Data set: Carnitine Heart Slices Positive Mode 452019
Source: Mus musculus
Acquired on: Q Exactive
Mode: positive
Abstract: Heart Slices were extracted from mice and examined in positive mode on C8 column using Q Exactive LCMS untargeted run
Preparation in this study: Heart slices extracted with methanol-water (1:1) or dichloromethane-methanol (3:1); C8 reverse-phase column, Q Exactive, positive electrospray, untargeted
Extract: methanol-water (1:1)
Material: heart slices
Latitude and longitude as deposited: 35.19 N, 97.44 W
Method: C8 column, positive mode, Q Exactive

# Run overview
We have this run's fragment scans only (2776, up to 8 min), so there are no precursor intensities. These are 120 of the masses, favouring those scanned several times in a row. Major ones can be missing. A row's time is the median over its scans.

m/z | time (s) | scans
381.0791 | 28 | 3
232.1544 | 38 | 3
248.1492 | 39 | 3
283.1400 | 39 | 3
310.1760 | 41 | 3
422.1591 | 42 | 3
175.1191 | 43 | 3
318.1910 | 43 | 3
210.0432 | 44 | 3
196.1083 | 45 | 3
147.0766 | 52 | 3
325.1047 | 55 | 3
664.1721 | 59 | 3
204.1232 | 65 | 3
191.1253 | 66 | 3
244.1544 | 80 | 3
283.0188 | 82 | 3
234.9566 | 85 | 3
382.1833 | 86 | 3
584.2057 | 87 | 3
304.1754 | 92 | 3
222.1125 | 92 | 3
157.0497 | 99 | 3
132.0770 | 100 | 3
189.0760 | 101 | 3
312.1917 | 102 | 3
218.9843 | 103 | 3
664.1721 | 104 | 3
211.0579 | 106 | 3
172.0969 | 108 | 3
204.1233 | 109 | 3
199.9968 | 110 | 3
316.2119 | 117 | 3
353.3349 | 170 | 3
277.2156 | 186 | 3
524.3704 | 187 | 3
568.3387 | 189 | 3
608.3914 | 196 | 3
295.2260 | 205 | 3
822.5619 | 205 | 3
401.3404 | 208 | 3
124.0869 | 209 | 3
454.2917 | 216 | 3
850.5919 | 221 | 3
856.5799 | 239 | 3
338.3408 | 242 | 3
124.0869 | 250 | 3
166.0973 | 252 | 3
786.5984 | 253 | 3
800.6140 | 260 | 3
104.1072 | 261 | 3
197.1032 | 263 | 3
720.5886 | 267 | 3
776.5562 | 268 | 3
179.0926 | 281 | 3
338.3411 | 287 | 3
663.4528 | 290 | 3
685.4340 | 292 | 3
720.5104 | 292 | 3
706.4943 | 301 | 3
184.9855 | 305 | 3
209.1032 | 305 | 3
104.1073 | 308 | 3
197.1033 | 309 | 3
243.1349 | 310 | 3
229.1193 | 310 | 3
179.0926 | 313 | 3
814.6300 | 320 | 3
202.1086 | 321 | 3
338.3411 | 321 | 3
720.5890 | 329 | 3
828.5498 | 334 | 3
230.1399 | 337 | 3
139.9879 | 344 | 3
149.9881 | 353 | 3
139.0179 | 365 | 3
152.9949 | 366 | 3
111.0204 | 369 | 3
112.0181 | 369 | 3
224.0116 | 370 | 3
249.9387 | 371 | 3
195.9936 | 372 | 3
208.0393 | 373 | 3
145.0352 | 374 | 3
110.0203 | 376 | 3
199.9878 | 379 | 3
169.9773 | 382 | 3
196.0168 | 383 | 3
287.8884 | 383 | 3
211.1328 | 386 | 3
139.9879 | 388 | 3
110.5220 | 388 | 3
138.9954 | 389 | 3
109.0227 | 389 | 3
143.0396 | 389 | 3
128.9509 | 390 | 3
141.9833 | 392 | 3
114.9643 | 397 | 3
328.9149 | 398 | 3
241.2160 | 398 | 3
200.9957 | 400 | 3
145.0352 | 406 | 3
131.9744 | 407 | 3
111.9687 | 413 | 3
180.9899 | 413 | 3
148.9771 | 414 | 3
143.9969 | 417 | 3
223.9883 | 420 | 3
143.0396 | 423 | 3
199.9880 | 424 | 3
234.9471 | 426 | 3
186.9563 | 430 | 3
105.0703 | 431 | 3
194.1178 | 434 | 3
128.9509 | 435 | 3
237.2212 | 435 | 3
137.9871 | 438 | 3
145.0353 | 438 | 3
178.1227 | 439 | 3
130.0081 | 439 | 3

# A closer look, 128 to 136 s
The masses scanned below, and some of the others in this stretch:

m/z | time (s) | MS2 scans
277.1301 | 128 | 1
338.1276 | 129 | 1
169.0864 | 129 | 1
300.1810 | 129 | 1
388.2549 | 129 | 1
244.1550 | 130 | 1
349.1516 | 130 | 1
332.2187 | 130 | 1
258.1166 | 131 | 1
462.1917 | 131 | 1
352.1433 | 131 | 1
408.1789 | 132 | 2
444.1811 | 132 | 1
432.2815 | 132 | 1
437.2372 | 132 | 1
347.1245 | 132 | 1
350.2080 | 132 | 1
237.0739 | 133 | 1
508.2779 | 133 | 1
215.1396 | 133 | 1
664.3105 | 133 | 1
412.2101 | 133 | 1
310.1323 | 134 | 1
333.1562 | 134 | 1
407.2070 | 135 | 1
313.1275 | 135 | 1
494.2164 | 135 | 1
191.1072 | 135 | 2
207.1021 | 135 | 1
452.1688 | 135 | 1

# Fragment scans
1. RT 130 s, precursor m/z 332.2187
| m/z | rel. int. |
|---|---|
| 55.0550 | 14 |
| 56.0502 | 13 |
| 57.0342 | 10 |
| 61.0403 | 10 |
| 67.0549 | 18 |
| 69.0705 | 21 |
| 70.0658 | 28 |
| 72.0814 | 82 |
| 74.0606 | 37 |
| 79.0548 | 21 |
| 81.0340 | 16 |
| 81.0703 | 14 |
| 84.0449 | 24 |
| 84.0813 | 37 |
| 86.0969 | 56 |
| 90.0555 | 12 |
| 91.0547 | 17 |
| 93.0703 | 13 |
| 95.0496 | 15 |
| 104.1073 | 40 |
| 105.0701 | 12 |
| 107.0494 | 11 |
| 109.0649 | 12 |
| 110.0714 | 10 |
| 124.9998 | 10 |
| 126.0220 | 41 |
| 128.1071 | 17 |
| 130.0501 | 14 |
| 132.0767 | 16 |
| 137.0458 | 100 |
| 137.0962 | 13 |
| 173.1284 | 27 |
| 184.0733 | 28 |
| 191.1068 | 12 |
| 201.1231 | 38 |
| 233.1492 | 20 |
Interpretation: Tentative composition C15H30N3O5+. A better scan would help confirm this.
Candidates for C15H29N3O5 [M+H]+, with the chance of each: 0.26 Ile-Thr-Val, CCC(C)C(N)C(=O)NC(C(=O)NC(C(=O)O)C(C)C)C(C)O; 0.05 Leu-Thr-Val, CC(C)CC(N)C(=O)NC(C(=O)NC(C(=O)O)C(C)C)C(C)O; 0.69 not listed
Peak formulas, by exact mass: m/z 55.0550 C4H7+; m/z 56.0502 C3H6N+; m/z 57.0342 C3H5O+; m/z 67.0549 C5H7+; m/z 69.0705 C5H9+; m/z 70.0658 C4H8N+; m/z 72.0814 C4H10N+; m/z 74.0606 C3H8NO+; m/z 79.0548 C6H7+; m/z 81.0340 C5H5O+; m/z 81.0703 C6H9+; m/z 84.0449 C4H6NO+; m/z 84.0813 C5H10N+; m/z 86.0969 C5H12N+; m/z 90.0555 C3H8NO2+; m/z 91.0547 C7H7+; m/z 93.0703 C7H9+; m/z 95.0496 C6H7O+; m/z 104.1073 C5H14NO+; m/z 105.0701 C8H9+; m/z 107.0494 C7H7O+; m/z 109.0649 C7H9O+; m/z 110.0714 C5H8N3+; m/z 128.1071 C7H14NO+; m/z 130.0501 C5H8NO3+; m/z 132.0767 C4H10N3O2+; m/z 137.0458 C4H9O5+; m/z 137.0962 C9H13O+; m/z 173.1284 C8H17N2O2+; m/z 191.1068 C12H15O2+; m/z 201.1231 C9H17N2O3+; m/z 233.1492 C10H21N2O4+

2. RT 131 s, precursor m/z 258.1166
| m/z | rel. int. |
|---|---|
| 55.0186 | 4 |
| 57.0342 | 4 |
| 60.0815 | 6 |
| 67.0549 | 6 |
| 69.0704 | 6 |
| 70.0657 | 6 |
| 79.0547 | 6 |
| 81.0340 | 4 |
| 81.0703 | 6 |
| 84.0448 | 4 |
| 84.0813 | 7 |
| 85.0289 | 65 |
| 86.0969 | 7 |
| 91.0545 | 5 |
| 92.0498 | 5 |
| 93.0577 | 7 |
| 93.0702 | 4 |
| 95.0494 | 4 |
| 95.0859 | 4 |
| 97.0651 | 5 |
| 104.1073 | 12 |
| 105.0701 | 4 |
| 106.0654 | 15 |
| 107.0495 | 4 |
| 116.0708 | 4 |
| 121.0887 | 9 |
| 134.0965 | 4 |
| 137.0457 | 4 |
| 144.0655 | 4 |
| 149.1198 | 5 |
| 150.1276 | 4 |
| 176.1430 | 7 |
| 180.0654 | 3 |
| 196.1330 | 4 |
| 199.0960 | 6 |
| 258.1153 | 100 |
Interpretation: Tentative composition C12H20NO3S+. Another ion of the same compound would help confirm this.
Peak formulas, by exact mass: m/z 55.0186 C3H3O+; m/z 57.0342 C3H5O+; m/z 60.0815 C3H10N+; m/z 67.0549 C5H7+; m/z 69.0704 C5H9+; m/z 70.0657 C4H8N+; m/z 79.0547 C6H7+; m/z 81.0340 C5H5O+; m/z 81.0703 C6H9+; m/z 84.0448 C4H6NO+; m/z 84.0813 C5H10N+; m/z 85.0289 C4H5O2+; m/z 86.0969 C5H12N+; m/z 91.0545 C7H7+; m/z 92.0498 C6H6N+; m/z 93.0577 C6H7N+•; m/z 93.0702 C7H9+; m/z 95.0494 C6H7O+; m/z 95.0859 C7H11+; m/z 97.0651 C6H9O+; m/z 104.1073 C5H14NO+; m/z 105.0701 C8H9+; m/z 106.0654 C7H8N+; m/z 107.0495 C7H7O+; m/z 116.0708 C5H10NO2+; m/z 121.0887 C8H11N+•; m/z 134.0965 C9H12N+; m/z 144.0655 C6H10NO3+; m/z 150.1276 C10H16N+; m/z 176.1430 C12H18N+; m/z 180.0654 C9H10NO3+; m/z 196.1330 C11H18NO2+; m/z 258.1153 C12H20NO3S+ precursor

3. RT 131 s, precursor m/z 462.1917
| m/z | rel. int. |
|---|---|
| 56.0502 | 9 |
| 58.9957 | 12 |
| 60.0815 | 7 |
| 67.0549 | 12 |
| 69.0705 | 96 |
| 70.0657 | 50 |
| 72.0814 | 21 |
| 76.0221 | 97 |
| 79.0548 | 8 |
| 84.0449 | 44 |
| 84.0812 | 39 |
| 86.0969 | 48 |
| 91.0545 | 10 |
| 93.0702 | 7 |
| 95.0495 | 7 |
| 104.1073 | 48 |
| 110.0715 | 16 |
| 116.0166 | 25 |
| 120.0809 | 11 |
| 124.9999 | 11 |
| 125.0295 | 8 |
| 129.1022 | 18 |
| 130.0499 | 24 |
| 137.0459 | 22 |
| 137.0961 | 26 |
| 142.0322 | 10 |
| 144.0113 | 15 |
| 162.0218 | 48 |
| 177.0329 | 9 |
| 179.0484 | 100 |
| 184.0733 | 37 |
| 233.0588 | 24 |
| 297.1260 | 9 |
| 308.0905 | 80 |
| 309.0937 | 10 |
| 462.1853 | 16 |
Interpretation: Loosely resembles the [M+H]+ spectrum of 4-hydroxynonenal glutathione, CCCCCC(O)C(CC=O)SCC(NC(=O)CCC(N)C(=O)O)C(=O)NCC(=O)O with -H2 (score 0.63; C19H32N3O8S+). Candidate ion formulas, none certain: C19H32N3O8S+ 0.10. By mass alone: 130.0499 C5H8NO3+, 120.0809 C8H10N+, 110.0715 C5H8N3+, 104.1073 C5H14NO+, 95.0495 C6H7O+, 93.0702 C7H9+, 91.0545 C7H7+, 86.0969 C5H12N+, 84.0812 C5H10N+, 84.0449 C4H6NO+, 79.0548 C6H7+, 72.0814 C4H10N+, 70.0657 C4H8N+, 69.0705 C5H9+, 67.0549 C5H7+, 60.0815 C3H10N+, 56.0502 C3H6N+. Often a marker: 110.0715 (histidine immonium), 104.1073 (choline), 84.0812 (lysine or pipecolate immonium); isomers are possible.

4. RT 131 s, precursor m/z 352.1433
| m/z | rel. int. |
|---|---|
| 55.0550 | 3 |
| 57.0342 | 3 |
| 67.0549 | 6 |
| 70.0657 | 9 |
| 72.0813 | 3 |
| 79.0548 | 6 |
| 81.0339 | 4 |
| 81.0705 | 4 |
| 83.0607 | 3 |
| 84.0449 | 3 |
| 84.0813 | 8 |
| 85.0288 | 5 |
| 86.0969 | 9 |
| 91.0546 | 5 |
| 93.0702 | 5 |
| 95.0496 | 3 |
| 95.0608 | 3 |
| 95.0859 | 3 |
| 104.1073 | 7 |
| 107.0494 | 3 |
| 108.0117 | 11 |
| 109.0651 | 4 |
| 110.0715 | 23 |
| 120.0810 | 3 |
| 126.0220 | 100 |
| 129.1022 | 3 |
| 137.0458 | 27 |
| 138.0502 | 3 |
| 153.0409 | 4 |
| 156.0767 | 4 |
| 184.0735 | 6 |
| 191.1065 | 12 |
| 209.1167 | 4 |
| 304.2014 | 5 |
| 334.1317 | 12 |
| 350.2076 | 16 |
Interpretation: Candidate ion formulas, none certain: C15H22N5O3S+ 0.12. By mass alone: 110.0715 C5H8N3+, 104.1073 C5H14NO+, 91.0546 C7H7+, 86.0969 C5H12N+, 84.0813 C5H10N+, 79.0548 C6H7+, 70.0657 C4H8N+, 67.0549 C5H7+. Often a marker: 110.0715 (histidine immonium); isomers are possible.

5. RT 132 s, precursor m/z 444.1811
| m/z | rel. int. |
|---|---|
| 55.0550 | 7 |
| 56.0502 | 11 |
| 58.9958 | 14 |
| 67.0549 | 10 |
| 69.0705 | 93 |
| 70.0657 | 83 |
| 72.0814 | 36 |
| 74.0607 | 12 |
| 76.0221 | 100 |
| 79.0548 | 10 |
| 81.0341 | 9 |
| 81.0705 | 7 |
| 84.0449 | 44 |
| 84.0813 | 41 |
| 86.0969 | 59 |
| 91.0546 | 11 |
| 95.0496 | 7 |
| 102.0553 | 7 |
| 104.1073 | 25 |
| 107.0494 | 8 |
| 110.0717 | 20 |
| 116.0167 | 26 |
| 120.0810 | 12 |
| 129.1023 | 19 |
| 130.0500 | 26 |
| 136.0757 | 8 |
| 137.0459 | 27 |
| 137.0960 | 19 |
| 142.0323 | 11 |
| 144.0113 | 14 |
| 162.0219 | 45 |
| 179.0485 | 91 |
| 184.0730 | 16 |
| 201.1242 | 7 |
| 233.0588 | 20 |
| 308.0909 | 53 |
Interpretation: Likely formula C19H29N3O7S ([M+H]+, ion C19H30N3O7S+).
Candidates for C19H29N3O7S [M+H]+, with the chance of each: 0.20 CCCCC=CC=CC(=O)NC(CCC(=O)NC(CS)C(=O)NCC(=O)O)C(=O)O (in silico); 0.80 not listed
Peak formulas, by exact mass: m/z 55.0550 C4H7+; m/z 56.0502 C3H6N+; m/z 58.9958 C2H3S+; m/z 67.0549 C5H7+; m/z 69.0705 C5H9+; m/z 70.0657 C4H8N+; m/z 72.0814 C4H10N+; m/z 74.0607 C3H8NO+; m/z 76.0221 C2H6NS+; m/z 79.0548 C6H7+; m/z 81.0341 C5H5O+; m/z 81.0705 C6H9+; m/z 84.0449 C4H6NO+; m/z 84.0813 C5H10N+; m/z 86.0969 C5H12N+; m/z 91.0546 C7H7+; m/z 95.0496 C6H7O+; m/z 102.0553 C4H8NO2+; m/z 104.1073 C5H14NO+; m/z 107.0494 C7H7O+; m/z 110.0717 C5H8N3+; m/z 116.0167 C4H6NOS+; m/z 120.0810 C8H10N+; m/z 129.1023 C6H13N2O+; m/z 130.0500 C5H8NO3+; m/z 136.0757 C8H10NO+; m/z 137.0960 C9H13O+; m/z 142.0323 C6H8NOS+; m/z 144.0113 C5H6NO2S+; m/z 162.0219 C5H8NO3S+; m/z 179.0485 C5H11N2O3S+; m/z 201.1242 C9H17N2O3+; m/z 308.0909 C10H18N3O6S+

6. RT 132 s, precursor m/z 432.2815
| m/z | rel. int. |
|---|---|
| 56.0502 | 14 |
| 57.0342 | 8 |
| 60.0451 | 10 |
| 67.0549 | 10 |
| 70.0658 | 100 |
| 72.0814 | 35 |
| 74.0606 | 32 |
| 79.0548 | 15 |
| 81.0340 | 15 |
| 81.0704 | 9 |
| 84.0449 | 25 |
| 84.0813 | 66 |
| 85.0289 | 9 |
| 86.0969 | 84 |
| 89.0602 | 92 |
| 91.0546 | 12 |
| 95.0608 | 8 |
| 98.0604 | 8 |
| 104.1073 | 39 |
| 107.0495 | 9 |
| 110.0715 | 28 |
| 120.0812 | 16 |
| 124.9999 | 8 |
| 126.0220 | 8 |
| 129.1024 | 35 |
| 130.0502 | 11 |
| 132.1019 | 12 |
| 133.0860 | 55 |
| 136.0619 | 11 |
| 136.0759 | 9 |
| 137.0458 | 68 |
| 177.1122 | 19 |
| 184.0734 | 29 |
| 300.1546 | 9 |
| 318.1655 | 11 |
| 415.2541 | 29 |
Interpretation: Tentative composition C18H42NO10+. A better scan would help confirm this.
Peak formulas, by exact mass: m/z 57.0342 C3H5O+; m/z 67.0549 C5H7+; m/z 79.0548 C6H7+; m/z 81.0340 C5H5O+; m/z 81.0704 C6H9+; m/z 85.0289 C4H5O2+; m/z 89.0602 C4H9O2+; m/z 91.0546 C7H7+; m/z 107.0495 C7H7O+; m/z 133.0860 C6H13O3+; m/z 177.1122 C8H17O4+; m/z 415.2541 C18H39O10+

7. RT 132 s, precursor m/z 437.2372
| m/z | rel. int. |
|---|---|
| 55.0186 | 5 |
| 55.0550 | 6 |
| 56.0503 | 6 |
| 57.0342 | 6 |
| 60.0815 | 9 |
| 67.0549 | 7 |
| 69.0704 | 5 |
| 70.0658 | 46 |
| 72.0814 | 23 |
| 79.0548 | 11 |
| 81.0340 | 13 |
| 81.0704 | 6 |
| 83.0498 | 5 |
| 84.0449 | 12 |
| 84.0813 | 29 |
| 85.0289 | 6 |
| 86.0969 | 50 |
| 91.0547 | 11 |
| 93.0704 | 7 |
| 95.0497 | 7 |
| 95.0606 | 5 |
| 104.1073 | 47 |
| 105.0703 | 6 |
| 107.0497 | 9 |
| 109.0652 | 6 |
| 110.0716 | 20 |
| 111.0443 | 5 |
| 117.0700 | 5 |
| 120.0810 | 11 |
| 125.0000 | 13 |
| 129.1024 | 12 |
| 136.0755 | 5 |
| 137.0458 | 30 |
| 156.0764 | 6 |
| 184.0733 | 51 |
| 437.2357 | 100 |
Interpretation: By mass alone: 156.0764 C6H10N3O2+, 120.0810 C8H10N+, 117.0700 C9H9+, 111.0443 C6H7O2+, 110.0716 C5H8N3+, 109.0652 C7H9O+, 107.0497 C7H7O+, 105.0703 C8H9+, 104.1073 C5H14NO+, 95.0606 C5H7N2+, 95.0497 C6H7O+, 93.0704 C7H9+, 91.0547 C7H7+, 86.0969 C5H12N+, 85.0289 C4H5O2+, 84.0813 C5H10N+, 84.0449 C4H6NO+, 83.0498 C5H7O+, 81.0704 C6H9+, 81.0340 C5H5O+, 79.0548 C6H7+, 72.0814 C4H10N+, 70.0658 C4H8N+, 69.0704 C5H9+, 67.0549 C5H7+, 60.0815 C3H10N+, 57.0342 C3H5O+, 56.0503 C3H6N+, 55.0550 C4H7+, 55.0186 C3H3O+. Often a marker: 120.0810 (phenylalanine immonium), 110.0716 (histidine immonium), 104.1073 (choline); isomers are possible.

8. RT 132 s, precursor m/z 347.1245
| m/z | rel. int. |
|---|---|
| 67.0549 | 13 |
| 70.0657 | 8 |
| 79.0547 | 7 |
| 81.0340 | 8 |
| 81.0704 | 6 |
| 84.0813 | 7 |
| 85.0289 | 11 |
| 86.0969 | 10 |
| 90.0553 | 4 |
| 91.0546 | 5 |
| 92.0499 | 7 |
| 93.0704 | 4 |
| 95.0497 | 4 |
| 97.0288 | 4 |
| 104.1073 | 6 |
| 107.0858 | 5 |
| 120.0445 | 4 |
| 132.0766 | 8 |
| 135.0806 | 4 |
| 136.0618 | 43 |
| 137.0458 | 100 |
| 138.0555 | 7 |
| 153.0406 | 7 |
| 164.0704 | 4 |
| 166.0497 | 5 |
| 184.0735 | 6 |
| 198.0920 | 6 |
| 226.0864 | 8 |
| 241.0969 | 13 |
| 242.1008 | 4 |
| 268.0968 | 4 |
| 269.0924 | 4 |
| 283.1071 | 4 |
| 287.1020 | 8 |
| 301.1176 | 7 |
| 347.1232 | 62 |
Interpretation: By mass alone: 138.0555 C7H8NO2+, 104.1073 C5H14NO+, 92.0499 C6H6N+, 91.0546 C7H7+, 86.0969 C5H12N+, 85.0289 C4H5O2+, 84.0813 C5H10N+, 81.0704 C6H9+, 81.0340 C5H5O+, 79.0547 C6H7+, 70.0657 C4H8N+, 67.0549 C5H7+.

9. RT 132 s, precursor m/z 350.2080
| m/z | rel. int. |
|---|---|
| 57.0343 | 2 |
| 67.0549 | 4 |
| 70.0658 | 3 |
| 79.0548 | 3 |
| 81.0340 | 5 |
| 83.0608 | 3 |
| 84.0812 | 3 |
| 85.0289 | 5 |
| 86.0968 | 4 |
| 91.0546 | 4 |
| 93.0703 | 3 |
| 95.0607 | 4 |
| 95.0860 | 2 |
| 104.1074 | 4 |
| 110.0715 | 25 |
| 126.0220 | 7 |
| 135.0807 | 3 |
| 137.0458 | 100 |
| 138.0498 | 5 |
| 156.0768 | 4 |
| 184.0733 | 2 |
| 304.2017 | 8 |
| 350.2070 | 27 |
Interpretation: By mass alone: 110.0715 C5H8N3+, 85.0289 C4H5O2+. Often a marker: 110.0715 (histidine immonium); isomers are possible.

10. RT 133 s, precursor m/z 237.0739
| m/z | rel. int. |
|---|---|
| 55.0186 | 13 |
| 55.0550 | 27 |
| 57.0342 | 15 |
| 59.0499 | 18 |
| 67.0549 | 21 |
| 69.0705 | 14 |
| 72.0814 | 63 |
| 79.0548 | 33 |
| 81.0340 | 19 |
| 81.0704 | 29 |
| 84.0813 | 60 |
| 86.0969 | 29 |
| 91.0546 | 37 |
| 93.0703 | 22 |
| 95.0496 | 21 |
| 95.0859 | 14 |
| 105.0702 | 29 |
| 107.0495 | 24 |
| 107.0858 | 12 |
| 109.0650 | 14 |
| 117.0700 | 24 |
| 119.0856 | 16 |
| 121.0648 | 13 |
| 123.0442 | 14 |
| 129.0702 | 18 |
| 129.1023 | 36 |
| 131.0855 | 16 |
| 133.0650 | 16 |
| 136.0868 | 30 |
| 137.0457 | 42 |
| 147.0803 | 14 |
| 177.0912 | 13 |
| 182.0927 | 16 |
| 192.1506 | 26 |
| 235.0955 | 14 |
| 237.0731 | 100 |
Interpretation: Candidate ion formulas, none certain: C6H14N4O4P+ 0.12. By mass alone: 131.0855 C10H11+, 119.0856 C9H11+, 117.0700 C9H9+, 107.0858 C8H11+, 107.0495 C7H7O+, 105.0702 C8H9+, 95.0859 C7H11+, 95.0496 C6H7O+, 93.0703 C7H9+, 91.0546 C7H7+, 86.0969 C5H12N+, 84.0813 C5H10N+, 81.0704 C6H9+, 81.0340 C5H5O+, 79.0548 C6H7+, 72.0814 C4H10N+, 69.0705 C5H9+, 67.0549 C5H7+, 59.0499 C3H7O+, 57.0342 C3H5O+, 55.0550 C4H7+, 55.0186 C3H3O+. Often a marker: 91.0546 (benzyl or tropylium), 86.0969 (leucine or isoleucine immonium), 84.0813 (lysine or pipecolate immonium); isomers are possible.

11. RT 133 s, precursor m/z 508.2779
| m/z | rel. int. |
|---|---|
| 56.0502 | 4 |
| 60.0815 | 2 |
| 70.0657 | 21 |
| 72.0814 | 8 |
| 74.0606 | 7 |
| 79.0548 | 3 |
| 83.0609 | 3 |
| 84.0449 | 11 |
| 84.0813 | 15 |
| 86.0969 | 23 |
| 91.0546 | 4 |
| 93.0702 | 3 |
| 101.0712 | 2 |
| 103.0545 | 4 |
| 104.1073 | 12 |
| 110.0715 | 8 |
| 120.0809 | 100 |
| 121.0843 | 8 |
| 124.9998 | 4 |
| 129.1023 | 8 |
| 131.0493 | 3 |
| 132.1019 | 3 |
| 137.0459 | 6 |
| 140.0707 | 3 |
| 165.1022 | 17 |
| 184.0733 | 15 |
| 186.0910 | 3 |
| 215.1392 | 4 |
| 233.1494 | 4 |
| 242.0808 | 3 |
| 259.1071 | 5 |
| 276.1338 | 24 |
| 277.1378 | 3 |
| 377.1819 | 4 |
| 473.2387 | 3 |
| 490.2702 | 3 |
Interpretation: Likely formula C24H37N5O7 ([M+H]+, ion C24H38N5O7+).
Candidates for C24H37N5O7 [M+H]+, with the chance of each: 0.07 CC(C)CC(NC(=O)C(NC(=O)C(CCC(N)=O)NC(=O)C(N)Cc1ccccc1)C(C)O)C(=O)O (in silico); 0.03 CCC(C)C(NC(=O)C(NC(=O)C(CCC(N)=O)NC(=O)C(N)Cc1ccccc1)C(C)O)C(=O)O (in silico); 0.90 not listed
Peak formulas, by exact mass: m/z 70.0657 C4H8N+; m/z 72.0814 C4H10N+; m/z 74.0606 C3H8NO+; m/z 84.0449 C4H6NO+; m/z 84.0813 C5H10N+; m/z 86.0969 C5H12N+; m/z 104.1073 C5H14NO+; m/z 110.0715 C5H8N3+; m/z 120.0809 C8H10N+; m/z 129.1023 C6H13N2O+; m/z 137.0459 C5H5N4O+; m/z 165.1022 C9H13N2O+; m/z 215.1392 C10H19N2O3+; m/z 233.1494 C10H21N2O4+; m/z 276.1338 C14H18N3O3+; m/z 377.1819 C18H25N4O5+

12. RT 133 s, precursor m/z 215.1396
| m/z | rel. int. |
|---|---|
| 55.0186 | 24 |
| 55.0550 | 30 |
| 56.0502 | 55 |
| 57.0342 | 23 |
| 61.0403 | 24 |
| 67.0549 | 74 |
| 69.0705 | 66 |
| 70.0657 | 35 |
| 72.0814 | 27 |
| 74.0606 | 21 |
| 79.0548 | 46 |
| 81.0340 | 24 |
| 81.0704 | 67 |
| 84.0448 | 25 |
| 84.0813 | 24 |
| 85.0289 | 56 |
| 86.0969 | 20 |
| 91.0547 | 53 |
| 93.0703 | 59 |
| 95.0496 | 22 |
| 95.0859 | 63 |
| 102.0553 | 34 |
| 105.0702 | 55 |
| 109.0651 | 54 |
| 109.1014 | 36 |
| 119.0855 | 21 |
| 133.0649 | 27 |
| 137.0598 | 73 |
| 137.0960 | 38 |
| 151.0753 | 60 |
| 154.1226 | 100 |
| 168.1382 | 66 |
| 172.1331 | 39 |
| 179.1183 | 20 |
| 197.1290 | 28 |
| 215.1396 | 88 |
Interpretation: Tentative composition C10H19N2O3+.
Peak formulas, by exact mass: m/z 55.0186 C3H3O+; m/z 55.0550 C4H7+; m/z 56.0502 C3H6N+; m/z 57.0342 C3H5O+; m/z 67.0549 C5H7+; m/z 69.0705 C5H9+; m/z 70.0657 C4H8N+; m/z 72.0814 C4H10N+; m/z 74.0606 C3H8NO+; m/z 79.0548 C6H7+; m/z 81.0340 C5H5O+; m/z 81.0704 C6H9+; m/z 84.0448 C4H6NO+; m/z 84.0813 C5H10N+; m/z 85.0289 C4H5O2+; m/z 86.0969 C5H12N+; m/z 91.0547 C7H7+; m/z 93.0703 C7H9+; m/z 95.0496 C6H7O+; m/z 95.0859 C7H11+; m/z 102.0553 C4H8NO2+; m/z 105.0702 C8H9+; m/z 109.0651 C7H9O+; m/z 109.1014 C8H13+; m/z 119.0855 C9H11+; m/z 133.0649 C9H9O+; m/z 137.0598 C8H9O2+; m/z 137.0960 C9H13O+; m/z 151.0753 C9H11O2+; m/z 154.1226 C9H16NO+; m/z 172.1331 C9H18NO2+; m/z 179.1183 C10H15N2O+; m/z 197.1290 C10H17N2O2+; m/z 215.1396 C10H19N2O3+ precursor

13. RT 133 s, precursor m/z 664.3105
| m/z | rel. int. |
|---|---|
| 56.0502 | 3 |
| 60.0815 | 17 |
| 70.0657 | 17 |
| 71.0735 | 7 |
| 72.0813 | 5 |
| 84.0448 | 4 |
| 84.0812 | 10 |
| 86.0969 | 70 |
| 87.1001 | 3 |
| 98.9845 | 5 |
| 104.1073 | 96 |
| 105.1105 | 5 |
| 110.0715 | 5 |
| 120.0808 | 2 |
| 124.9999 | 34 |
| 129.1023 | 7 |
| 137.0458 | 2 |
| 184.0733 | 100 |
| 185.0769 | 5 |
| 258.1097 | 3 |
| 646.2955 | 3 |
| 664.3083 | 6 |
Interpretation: By mass alone: 104.1073 C5H14NO+, 86.0969 C5H12N+, 84.0812 C5H10N+, 72.0813 C4H10N+, 70.0657 C4H8N+, 60.0815 C3H10N+. Often a marker: 104.1073 (choline), 70.0657 (proline immonium); isomers are possible.

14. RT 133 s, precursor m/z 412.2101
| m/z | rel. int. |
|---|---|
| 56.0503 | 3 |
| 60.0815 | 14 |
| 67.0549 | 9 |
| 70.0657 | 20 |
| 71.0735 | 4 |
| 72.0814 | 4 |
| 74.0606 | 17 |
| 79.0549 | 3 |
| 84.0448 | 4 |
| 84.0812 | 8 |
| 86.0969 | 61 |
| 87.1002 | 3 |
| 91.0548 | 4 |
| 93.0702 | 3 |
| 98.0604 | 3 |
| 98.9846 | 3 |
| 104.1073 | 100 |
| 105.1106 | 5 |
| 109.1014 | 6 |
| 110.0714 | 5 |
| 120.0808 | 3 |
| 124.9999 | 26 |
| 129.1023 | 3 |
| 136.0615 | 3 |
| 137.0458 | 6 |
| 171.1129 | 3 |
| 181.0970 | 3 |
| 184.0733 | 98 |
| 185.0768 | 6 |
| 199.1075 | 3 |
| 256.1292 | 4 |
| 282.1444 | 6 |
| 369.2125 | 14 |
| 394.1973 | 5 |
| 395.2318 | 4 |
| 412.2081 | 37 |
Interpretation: Tentatively the lipid LPC 9:1;O (C17H34NO8P, [M+H]+).
Peak formulas, by exact mass: m/z 60.0815 C3H10N+; m/z 67.0549 C5H7+; m/z 70.0657 C4H8N+; m/z 72.0814 C4H10N+; m/z 74.0606 C3H8NO+; m/z 84.0448 C4H6NO+; m/z 84.0812 C5H10N+; m/z 86.0969 C5H12N+; m/z 104.1073 C5H14NO+; m/z 109.1014 C8H13+; m/z 124.9999 C2H6O4P+; m/z 137.0458 C4H9O5+; m/z 412.2081 C17H35NO8P+ precursor

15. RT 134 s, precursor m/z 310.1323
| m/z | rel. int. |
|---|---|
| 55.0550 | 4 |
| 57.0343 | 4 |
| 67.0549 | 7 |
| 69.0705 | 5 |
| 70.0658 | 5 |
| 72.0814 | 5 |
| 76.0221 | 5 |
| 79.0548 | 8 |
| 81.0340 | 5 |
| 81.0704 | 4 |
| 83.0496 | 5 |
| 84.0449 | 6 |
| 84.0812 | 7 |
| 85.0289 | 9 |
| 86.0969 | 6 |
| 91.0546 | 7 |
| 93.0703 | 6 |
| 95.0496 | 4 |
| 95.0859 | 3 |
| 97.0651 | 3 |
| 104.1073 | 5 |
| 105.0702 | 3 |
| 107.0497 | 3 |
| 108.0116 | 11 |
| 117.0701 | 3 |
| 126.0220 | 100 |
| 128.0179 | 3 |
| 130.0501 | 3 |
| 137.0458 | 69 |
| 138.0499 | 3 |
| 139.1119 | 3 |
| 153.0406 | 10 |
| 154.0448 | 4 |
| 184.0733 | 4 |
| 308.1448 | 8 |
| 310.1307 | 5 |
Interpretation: By mass alone: 104.1073 C5H14NO+, 93.0703 C7H9+, 91.0546 C7H7+, 86.0969 C5H12N+, 85.0289 C4H5O2+, 84.0812 C5H10N+, 84.0449 C4H6NO+, 83.0496 C5H7O+, 79.0548 C6H7+, 70.0658 C4H8N+, 69.0705 C5H9+, 67.0549 C5H7+.

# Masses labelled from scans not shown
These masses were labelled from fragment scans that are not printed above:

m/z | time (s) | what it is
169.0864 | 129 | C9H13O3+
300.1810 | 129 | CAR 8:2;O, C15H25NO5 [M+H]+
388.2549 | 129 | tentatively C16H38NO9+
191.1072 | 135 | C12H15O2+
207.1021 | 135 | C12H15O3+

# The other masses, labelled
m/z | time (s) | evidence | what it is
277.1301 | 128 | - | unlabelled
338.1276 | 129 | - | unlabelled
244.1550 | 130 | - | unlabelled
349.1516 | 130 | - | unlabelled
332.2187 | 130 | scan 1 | tentatively C15H30N3O5+
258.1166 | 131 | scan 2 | tentatively C12H20NO3S+
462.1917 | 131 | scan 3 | unlabelled
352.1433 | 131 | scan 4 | unlabelled
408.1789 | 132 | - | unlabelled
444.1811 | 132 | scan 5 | probably C19H29N3O7S [M+H]+
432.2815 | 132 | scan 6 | tentatively C18H42NO10+
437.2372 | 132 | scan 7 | unlabelled
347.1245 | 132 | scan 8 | unlabelled
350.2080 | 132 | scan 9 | unlabelled
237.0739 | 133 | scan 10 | unlabelled
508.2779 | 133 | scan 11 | probably C24H37N5O7 [M+H]+
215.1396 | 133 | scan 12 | tentatively C10H19N2O3+
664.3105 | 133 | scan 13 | unlabelled
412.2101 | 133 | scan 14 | tentatively LPC 9:1;O, C17H34NO8P [M+H]+
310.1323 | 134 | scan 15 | unlabelled
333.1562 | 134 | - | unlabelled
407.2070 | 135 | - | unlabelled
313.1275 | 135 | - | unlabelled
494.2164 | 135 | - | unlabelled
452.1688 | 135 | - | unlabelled